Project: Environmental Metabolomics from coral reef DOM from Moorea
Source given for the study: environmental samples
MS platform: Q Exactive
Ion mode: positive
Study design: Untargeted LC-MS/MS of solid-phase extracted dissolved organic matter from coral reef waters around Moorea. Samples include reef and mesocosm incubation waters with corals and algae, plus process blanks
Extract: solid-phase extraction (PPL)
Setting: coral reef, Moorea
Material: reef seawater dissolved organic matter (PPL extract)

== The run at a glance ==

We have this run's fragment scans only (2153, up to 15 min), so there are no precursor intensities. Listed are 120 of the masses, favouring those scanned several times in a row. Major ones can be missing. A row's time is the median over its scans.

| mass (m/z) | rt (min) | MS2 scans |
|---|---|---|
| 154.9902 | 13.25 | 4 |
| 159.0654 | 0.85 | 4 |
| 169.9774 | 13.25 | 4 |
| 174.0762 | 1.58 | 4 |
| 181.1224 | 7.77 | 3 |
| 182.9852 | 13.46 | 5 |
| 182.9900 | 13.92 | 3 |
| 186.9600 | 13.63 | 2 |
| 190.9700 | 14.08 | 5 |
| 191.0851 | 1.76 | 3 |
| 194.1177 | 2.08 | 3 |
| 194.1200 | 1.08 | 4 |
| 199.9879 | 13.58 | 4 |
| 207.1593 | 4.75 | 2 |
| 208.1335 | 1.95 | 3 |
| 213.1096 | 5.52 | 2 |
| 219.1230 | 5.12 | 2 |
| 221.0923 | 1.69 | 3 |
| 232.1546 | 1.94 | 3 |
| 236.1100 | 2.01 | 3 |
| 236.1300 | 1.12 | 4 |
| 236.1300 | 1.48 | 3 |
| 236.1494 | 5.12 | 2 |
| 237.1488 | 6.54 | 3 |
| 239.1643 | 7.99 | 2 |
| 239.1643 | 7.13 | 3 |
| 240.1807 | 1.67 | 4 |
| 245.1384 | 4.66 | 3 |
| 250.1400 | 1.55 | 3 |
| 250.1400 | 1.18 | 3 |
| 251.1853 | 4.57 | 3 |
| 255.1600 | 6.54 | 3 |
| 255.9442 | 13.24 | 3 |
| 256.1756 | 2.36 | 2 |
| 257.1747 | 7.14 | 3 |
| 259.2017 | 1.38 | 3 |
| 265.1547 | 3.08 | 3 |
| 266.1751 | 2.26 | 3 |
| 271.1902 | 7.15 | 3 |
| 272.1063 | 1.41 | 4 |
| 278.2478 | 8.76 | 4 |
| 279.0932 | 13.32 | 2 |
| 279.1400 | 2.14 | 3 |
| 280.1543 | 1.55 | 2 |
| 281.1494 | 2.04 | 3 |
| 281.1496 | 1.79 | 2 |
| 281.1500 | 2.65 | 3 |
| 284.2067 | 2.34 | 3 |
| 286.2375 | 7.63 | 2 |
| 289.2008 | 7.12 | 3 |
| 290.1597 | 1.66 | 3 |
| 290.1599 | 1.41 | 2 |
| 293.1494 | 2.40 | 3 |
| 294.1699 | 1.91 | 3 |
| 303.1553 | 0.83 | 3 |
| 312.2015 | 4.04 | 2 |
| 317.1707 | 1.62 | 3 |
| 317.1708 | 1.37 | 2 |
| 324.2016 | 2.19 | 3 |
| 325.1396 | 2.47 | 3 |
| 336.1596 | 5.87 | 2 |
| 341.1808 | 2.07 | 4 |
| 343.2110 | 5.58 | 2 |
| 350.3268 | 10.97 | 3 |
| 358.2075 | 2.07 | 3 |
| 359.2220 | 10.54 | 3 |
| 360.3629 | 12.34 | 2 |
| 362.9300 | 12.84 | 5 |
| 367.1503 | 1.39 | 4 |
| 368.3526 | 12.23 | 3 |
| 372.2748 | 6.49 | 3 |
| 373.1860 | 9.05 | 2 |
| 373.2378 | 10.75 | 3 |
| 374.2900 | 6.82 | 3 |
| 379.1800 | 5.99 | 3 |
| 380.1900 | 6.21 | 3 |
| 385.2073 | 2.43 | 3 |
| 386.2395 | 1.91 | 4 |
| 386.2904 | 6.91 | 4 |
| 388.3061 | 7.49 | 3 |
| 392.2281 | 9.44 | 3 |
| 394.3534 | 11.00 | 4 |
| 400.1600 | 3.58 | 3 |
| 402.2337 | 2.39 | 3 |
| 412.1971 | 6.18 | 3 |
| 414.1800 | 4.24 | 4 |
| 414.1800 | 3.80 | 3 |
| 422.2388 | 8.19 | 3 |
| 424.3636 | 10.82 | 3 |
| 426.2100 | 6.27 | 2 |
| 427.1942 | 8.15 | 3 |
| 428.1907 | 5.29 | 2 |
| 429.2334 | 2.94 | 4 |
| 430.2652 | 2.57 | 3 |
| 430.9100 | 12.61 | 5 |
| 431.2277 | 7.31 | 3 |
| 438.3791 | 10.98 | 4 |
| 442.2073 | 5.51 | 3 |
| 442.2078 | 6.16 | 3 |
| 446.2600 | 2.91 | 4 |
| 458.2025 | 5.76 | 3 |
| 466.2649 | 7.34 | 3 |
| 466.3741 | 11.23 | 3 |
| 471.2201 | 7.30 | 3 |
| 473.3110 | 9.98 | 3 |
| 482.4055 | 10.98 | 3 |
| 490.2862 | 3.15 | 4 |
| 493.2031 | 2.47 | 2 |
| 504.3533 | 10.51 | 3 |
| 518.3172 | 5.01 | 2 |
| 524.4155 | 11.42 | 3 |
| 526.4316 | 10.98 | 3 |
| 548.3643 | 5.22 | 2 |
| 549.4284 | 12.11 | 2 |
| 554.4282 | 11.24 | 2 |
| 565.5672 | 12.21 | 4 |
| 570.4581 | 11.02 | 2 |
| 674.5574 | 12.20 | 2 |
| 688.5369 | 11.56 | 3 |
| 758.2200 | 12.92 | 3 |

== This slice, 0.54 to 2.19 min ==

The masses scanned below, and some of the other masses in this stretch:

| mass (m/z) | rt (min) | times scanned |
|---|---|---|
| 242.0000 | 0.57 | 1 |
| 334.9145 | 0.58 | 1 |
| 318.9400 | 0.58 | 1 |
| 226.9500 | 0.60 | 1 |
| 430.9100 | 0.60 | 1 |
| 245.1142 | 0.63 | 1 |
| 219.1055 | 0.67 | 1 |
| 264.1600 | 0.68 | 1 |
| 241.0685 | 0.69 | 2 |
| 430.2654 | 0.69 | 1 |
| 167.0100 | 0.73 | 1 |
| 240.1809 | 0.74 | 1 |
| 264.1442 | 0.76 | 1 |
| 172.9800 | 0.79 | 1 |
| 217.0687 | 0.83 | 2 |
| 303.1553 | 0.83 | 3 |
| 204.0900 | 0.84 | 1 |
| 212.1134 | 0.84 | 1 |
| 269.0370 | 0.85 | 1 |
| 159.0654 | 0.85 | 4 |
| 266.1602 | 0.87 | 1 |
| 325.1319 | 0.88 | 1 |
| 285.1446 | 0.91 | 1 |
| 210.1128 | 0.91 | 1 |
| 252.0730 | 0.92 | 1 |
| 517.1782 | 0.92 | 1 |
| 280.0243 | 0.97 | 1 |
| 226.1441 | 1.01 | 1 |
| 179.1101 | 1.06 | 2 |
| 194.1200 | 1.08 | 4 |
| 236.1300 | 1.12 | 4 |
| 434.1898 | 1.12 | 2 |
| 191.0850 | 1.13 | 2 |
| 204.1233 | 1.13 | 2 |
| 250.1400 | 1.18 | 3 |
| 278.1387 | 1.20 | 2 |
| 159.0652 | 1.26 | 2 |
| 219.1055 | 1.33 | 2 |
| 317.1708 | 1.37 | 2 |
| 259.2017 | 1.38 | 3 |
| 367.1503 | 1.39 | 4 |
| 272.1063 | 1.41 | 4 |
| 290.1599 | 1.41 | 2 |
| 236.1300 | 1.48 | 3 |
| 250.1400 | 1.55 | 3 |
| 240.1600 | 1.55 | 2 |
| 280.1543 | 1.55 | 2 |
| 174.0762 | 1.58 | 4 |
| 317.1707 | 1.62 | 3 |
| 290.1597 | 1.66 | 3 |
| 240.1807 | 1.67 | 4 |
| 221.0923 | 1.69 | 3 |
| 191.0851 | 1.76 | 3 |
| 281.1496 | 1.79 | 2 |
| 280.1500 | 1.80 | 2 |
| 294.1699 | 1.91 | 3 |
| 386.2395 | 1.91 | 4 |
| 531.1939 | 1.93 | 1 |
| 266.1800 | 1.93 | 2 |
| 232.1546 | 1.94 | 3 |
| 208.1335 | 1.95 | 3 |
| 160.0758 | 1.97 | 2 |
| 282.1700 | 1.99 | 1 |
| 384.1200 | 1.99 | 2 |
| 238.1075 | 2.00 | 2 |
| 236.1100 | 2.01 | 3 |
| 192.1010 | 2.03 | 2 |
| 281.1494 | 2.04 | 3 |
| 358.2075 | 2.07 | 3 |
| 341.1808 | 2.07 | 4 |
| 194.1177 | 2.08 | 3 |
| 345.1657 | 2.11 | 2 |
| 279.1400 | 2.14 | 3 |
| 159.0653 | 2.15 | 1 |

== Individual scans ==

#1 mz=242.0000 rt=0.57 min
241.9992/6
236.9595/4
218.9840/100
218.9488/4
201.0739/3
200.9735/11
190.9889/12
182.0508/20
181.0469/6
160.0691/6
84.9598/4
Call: Reads as inorganic or metal-containing ion.

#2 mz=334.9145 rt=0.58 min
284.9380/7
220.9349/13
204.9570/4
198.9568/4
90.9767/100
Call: Reads as inorganic or metal-containing ion.

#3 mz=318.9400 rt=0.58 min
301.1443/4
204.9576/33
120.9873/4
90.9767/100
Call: Reads as inorganic or metal-containing ion.

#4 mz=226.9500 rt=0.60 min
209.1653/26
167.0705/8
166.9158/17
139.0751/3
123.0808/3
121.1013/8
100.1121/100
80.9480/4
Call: Reads as salt cluster ion. A better scan would help confirm this.

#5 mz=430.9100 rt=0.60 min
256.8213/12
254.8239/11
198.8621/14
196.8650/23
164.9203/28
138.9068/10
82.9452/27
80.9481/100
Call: Reads as salt cluster ion.

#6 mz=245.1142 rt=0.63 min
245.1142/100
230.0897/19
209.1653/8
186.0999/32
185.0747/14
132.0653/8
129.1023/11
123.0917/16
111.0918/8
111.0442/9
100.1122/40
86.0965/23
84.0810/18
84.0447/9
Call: By mass alone: 132.0653 C5H10NO3+, 129.1023 C6H13N2O+, 123.0917 C7H11N2+, 111.0918 C6H11N2+, 111.0442 C6H7O2+, 100.1122 C6H14N+, 86.0965 C5H12N+, 84.0810 C5H10N+, 84.0447 C4H6NO+.

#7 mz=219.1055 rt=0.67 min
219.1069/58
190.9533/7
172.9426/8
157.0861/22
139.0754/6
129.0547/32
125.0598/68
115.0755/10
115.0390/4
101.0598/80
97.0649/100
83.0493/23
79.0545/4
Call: Tentative formulas, best first: C10H19O3S+ 0.33. By mass alone: 157.0861 C8H13O3+, 129.0547 C6H9O3+, 115.0755 C6H11O2+, 101.0598 C5H9O2+, 97.0649 C6H9O+, 83.0493 C5H7O+.

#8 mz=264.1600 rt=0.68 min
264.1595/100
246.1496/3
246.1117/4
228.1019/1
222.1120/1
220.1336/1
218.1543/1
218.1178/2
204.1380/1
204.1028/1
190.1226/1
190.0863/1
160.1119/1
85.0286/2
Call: Composition C15H22NO3+; not identified further.
Fragment ions: 264.1595 C15H22NO3+ (precursor); 246.1496 C15H20NO2+ (loss of H2O); 222.1120 C12H16NO3+ (loss of C3H6); 220.1336 C13H18NO2+ (loss of C2H4O); 218.1543 C14H20NO+ (loss of CH2O2); 218.1178 C13H16NO2+ (loss of C2H6O); 204.1380 C13H18NO+ (loss of C2H4O2); 204.1028 C12H14NO2+ (loss of C3H8O); 190.1226 C12H16NO+ (loss of C3H6O2); 190.0863 C11H12NO2+ (loss of C4H10O); 160.1119 C11H14N+; 85.0286 C4H5O2+

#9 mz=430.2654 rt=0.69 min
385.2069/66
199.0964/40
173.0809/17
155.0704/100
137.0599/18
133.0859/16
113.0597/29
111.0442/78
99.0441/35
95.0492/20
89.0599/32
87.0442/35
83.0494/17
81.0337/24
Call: C18H40NO10+; most likely C18H36O10 as [M+NH4]+. No structure assigned. A better scan would help confirm this.
Fragment ions: 385.2069 C16H33O10+ (loss of C2H7N); 199.0964 C10H15O4+; 173.0809 C8H13O4+; 155.0704 C8H11O3+; 137.0599 C8H9O2+; 133.0859 C6H13O3+; 113.0597 C6H9O2+; 111.0442 C6H7O2+; 99.0441 C5H7O2+; 95.0492 C6H7O+; 89.0599 C4H9O2+; 87.0442 C4H7O2+; 83.0494 C5H7O+; 81.0337 C5H5O+

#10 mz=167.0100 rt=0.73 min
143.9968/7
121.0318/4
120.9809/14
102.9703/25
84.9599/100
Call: Probably not a sample metabolite as such: calcium adduct ion, CaC3H8N2O2Na+.

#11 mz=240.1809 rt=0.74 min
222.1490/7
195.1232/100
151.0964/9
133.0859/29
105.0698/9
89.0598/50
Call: [M+NH4]+ of C10H22O5, probably 3,6,9,12-Tetraoxatetradecan-1-ol, CCOCCOCCOCCOCCO. Class: Organooxygen compounds.
Fragment ions: 195.1232 C8H19O5+ (loss of C2H7N); 151.0964 C6H15O4+ from *OCCOCCOCCO; 105.0698 C8H9+; 89.0598 C4H9O2+
Candidates for C10H22O5 [M+NH4]+, with the chance of each: 3,6,9,12-Tetraoxatetradecan-1-ol, CCOCCOCCOCCOCCO: 0.71; none of these: 0.29

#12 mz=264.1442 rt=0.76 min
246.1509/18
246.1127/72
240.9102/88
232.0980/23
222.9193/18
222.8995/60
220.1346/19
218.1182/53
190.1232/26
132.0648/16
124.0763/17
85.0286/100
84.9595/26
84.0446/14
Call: Composition C11H22NO6+; not identified further. A better scan would help confirm this.

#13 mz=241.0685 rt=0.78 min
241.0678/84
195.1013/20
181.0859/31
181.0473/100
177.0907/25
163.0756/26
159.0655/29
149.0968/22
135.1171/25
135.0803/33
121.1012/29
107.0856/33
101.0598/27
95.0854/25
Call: [M+Na]+ of C9H14O6; a weak lead is triacetin, CC(=O)OCC(COC(C)=O)OC(C)=O or something close to it.
Fragment ions: 241.0678 C9H14NaO6+ (precursor); 181.0473 C7H10NaO4+ (loss of C2H4O2); 159.0655 C7H11O4+ (loss of C2H3NaO2); 101.0598 C5H9O2+; 95.0854 C7H11+

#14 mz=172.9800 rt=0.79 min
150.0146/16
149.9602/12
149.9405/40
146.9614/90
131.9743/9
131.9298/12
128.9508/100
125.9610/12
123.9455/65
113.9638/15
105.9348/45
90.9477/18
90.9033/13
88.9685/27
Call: Reads as inorganic or metal-containing ion.

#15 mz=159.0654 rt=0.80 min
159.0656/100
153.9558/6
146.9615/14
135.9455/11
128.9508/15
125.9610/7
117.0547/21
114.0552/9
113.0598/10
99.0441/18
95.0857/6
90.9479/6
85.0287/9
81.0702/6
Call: Composition C7H11O4+; not identified further. Possibly formed in the source.

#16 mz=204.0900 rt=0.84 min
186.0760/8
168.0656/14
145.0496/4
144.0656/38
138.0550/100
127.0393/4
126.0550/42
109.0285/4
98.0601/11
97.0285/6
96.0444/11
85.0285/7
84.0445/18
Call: By mass alone: 138.0550 C7H8NO2+, 98.0601 C5H8NO+, 96.0444 C5H6NO+, 84.0445 C4H6NO+.

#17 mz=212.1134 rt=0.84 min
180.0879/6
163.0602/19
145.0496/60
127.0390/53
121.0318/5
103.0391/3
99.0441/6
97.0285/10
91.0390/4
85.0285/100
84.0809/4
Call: [M+NH4]+ of C7H14O6; a weak lead is Methyl beta-galactoside, COC1OC(CO)C(O)C(O)C1O or something close to it. Class: Organooxygen compounds.
Fragment ions: 163.0602 C6H11O5+; 145.0496 C6H9O4+; 127.0390 C6H7O3+; 99.0441 C5H7O2+; 97.0285 C5H5O2+; 85.0285 C4H5O2+

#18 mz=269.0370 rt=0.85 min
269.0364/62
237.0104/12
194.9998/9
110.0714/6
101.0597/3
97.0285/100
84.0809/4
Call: Tentative formulas, best first: C16H10ClO2+ 0.12. Precursor loses CH4O to 237.0104.

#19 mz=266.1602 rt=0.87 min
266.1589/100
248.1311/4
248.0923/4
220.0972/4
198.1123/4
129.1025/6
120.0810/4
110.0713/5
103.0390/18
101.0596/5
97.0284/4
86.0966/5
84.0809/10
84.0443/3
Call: Best ion formula, uncertain: C11H24NO6+. A better scan would help confirm this.
Fragment ions: 266.1589 C11H24NO6+ (precursor); 198.1123 C10H16NO3+; 120.0810 C8H10N+; 103.0390 C4H7O3+; 101.0596 C5H9O2+; 97.0284 C5H5O2+; 86.0966 C5H12N+; 84.0809 C5H10N+; 84.0443 C4H6NO+

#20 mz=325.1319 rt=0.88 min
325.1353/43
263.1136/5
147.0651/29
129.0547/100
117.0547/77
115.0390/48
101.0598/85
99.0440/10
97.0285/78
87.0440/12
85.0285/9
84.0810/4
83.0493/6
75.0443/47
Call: Tentative formulas, best first: C13H25O7S+ 0.29. By mass alone: 147.0651 C6H11O4+, 129.0547 C6H9O3+, 117.0547 C5H9O3+, 115.0390 C5H7O3+, 101.0598 C5H9O2+, 99.0440 C5H7O2+, 97.0285 C5H5O2+, 87.0440 C4H7O2+, 85.0285 C4H5O2+, 83.0493 C5H7O+, 75.0443 C3H7O2+.

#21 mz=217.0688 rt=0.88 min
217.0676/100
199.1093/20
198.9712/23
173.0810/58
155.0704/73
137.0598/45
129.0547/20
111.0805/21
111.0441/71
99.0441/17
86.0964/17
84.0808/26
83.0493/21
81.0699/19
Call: Comes out with scan 17, and the two masses fit one molecule, C7H14O6, as [M+NH4]+ there and [M+Na]+ here. Without that clue: By mass alone: 173.0810 C8H13O4+, 155.0704 C8H11O3+, 137.0598 C8H9O2+, 129.0547 C6H9O3+, 111.0805 C7H11O+, 111.0441 C6H7O2+, 99.0441 C5H7O2+, 83.0493 C5H7O+, 81.0699 C6H9+.

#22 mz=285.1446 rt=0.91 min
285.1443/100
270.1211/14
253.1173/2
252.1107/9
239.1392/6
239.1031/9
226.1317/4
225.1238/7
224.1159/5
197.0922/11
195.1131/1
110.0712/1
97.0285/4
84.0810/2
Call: [M+H]+ of C13H20N2O5, probably Palythene, CC=CNC1=C(OC)C(=NCC(=O)O)CC(O)(CO)C1. Class: Carboxylic acids and derivatives.
Fragment ions: 285.1443 C13H21N2O5+ (precursor); 270.1211 C12H18N2O5+•; 252.1107 C12H16N2O4+•; 239.1392 C12H19N2O3+ (loss of CH2O2); 239.1031 C11H15N2O4+ (loss of C2H6O); 226.1317 C11H18N2O3+•; 225.1238 C11H17N2O3+ from *N=C1CC(O)(CO)CC(NC=CC)=C1OC; 224.1159 C11H16N2O3+•; 197.0922 C9H13N2O3+ (loss of C4H8O2); 195.1131 C10H15N2O2+ (loss of C3H6O3); 97.0285 C5H5O2+; 84.0810 C5H10N+
Candidates for C13H20N2O5 [M+H]+, with the chance of each: Palythene, CC=CNC1=C(OC)C(=NCC(=O)O)CC(O)(CO)C1: 0.75; none of these: 0.25

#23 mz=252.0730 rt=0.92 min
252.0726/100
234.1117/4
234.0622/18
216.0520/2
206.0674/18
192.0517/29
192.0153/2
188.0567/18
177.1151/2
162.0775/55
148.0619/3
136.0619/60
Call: [M+H]+ of C9H9N5O4, probably 2-(9H-purin-6-ylamino)butanedioic acid, O=C(O)CC(Nc1ncnc2[nH]cnc12)C(=O)O. Class: Carboxylic acids and derivatives.
Fragment ions: 252.0726 C9H10N5O4+ (precursor); 234.0622 C9H8N5O3+ (loss of H2O); 206.0674 C8H8N5O2+ (loss of CH2O2); 192.0517 C7H6N5O2+ from *C(Nc1ncnc2[nH]cnc12)C(=O)O; 188.0567 C8H6N5O+ (loss of CH2O2 + H2O); 162.0775 C7H8N5+ (loss of C2H2O4); 148.0619 C6H6N5+; 136.0619 C5H6N5+ protonated adenine
Candidates for C9H9N5O4 [M+H]+, with the chance of each: 2-(9H-purin-6-ylamino)butanedioic acid, O=C(O)CC(Nc1ncnc2[nH]cnc12)C(=O)O: 0.70; none of these: 0.30

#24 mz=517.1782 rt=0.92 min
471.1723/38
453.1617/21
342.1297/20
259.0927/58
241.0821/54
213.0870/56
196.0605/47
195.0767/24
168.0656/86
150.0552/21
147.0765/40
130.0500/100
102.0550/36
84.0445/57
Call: Best ion formula, uncertain: C20H29N4O12+. Class: Carboxylic acids and derivatives.
Fragment ions: 471.1723 C19H27N4O10+ (loss of CH2O2); 453.1617 C19H25N4O9+ (loss of CH2O2 + H2O); 342.1297 C14H20N3O7+; 259.0927 C10H15N2O6+; 241.0821 C10H13N2O5+; 213.0870 C9H13N2O4+; 196.0605 C9H10NO4+; 195.0767 C9H11N2O3+; 168.0656 C8H10NO3+; 150.0552 C8H8NO2+; 147.0765 C5H11N2O3+; 130.0500 C5H8NO3+; 102.0550 C4H8NO2+; 84.0445 C4H6NO+

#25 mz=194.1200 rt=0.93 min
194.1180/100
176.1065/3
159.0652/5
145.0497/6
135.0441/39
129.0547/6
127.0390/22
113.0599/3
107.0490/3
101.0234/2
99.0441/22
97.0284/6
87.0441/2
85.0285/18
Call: No confident match or formula.

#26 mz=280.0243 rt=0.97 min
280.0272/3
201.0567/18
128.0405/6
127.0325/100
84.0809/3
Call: Tentative formulas, best first: C7H10N3O7S+ 0.08.

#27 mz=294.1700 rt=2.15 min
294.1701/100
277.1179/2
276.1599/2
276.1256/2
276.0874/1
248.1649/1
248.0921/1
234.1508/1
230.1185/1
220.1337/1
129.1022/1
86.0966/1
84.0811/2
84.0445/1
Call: Best ion formula, uncertain: C16H24NO4+.
Fragment ions: 294.1701 C16H24NO4+ (precursor); 276.1599 C16H22NO3+ (loss of H2O); 248.1649 C15H22NO2+ (loss of CH2O2); 230.1185 C14H16NO2+; 220.1337 C13H18NO2+ (loss of C3H6O2); 86.0966 C5H12N+; 84.0811 C5H10N+; 84.0445 C4H6NO+

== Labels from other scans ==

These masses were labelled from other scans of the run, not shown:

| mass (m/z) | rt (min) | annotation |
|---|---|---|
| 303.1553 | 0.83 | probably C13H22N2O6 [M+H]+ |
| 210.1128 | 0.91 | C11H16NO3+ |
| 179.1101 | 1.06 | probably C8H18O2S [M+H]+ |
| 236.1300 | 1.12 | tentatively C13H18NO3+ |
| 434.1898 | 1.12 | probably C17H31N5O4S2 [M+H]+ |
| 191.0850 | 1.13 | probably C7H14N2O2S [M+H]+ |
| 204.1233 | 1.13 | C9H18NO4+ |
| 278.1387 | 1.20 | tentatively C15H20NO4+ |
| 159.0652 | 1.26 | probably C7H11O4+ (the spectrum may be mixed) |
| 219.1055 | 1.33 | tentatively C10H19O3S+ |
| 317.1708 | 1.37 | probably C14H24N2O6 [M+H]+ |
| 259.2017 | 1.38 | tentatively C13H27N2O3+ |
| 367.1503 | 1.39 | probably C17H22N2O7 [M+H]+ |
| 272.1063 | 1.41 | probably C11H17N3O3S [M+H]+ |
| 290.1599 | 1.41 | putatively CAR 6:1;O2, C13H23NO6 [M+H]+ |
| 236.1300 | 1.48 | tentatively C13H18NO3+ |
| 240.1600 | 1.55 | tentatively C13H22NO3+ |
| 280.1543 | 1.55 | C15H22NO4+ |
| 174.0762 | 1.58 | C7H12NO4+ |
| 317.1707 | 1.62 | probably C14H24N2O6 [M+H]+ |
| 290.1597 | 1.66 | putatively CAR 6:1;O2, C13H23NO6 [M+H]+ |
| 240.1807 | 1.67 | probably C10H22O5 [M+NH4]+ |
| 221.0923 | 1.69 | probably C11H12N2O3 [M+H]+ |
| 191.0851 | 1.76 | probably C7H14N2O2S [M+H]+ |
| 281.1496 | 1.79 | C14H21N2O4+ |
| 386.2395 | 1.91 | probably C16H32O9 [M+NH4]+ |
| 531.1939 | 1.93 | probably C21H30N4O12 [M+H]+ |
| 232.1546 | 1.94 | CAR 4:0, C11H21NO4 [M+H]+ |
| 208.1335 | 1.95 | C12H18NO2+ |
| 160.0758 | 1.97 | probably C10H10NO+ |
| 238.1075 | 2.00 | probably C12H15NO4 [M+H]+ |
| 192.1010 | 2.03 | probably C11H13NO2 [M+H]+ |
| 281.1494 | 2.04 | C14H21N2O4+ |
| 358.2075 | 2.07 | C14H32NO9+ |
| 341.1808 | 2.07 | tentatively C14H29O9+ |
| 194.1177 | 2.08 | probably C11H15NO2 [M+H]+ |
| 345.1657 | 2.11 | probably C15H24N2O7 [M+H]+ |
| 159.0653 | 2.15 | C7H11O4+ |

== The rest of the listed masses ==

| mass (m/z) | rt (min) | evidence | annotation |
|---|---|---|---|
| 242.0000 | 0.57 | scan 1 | probably an inorganic or metal-containing ion |
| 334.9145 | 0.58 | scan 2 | probably an inorganic or metal-containing ion |
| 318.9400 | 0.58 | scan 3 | probably an inorganic or metal-containing ion |
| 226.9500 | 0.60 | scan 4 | probably a salt cluster ion |
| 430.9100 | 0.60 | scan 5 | probably a salt cluster ion |
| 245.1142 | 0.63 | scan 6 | not assigned |
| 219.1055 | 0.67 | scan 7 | not assigned |
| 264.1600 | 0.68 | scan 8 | C15H22NO3+ |
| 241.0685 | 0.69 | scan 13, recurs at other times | tentatively triacetin or an isomer, C9H14O6 [M+Na]+ (perhaps background, or a peak's tail) |
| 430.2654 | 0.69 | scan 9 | probably C18H36O10 [M+NH4]+ |
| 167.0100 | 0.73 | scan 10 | probably a calcium adduct ion |
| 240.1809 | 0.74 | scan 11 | likely 3,6,9,12-Tetraoxatetradecan-1-ol, C10H22O5 [M+NH4]+, usually a lab contaminant |
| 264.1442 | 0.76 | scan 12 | probably C11H22NO6+ |
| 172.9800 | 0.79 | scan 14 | probably an inorganic or metal-containing ion |
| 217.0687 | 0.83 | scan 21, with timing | probably [M+Na]+ of the molecule that gives 212.1134 (tentatively Methyl beta-galactoside or an isomer) |
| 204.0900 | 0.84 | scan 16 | not assigned |
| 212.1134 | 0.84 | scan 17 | tentatively Methyl beta-galactoside or an isomer, C7H14O6 [M+NH4]+ |
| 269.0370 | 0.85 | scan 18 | not assigned |
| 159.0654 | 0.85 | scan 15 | probably C7H11O4+ |
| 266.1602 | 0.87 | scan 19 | tentatively C11H24NO6+ |
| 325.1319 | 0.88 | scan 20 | not assigned |
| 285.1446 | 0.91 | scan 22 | likely Palythene, C13H20N2O5 [M+H]+ |
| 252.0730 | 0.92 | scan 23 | likely 2-(9H-purin-6-ylamino)butanedioic acid, C9H9N5O4 [M+H]+ |
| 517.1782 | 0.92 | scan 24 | tentatively C20H29N4O12+ |
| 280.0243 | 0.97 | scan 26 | not assigned |
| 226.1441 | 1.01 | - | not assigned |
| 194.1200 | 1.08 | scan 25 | not assigned |
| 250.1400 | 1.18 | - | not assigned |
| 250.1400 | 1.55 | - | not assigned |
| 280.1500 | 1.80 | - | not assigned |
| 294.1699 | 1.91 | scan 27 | tentatively C16H24NO4+ |
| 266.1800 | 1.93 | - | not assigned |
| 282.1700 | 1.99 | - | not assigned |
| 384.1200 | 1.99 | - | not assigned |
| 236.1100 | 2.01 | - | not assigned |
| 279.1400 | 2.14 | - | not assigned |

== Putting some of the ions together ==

- At 0.84 min, 2 masses probably come from one molecule, tentatively Methyl beta-galactoside or an isomer (C7H14O6): 212.1134 [M+NH4]+ and 217.0687 [M+Na]+.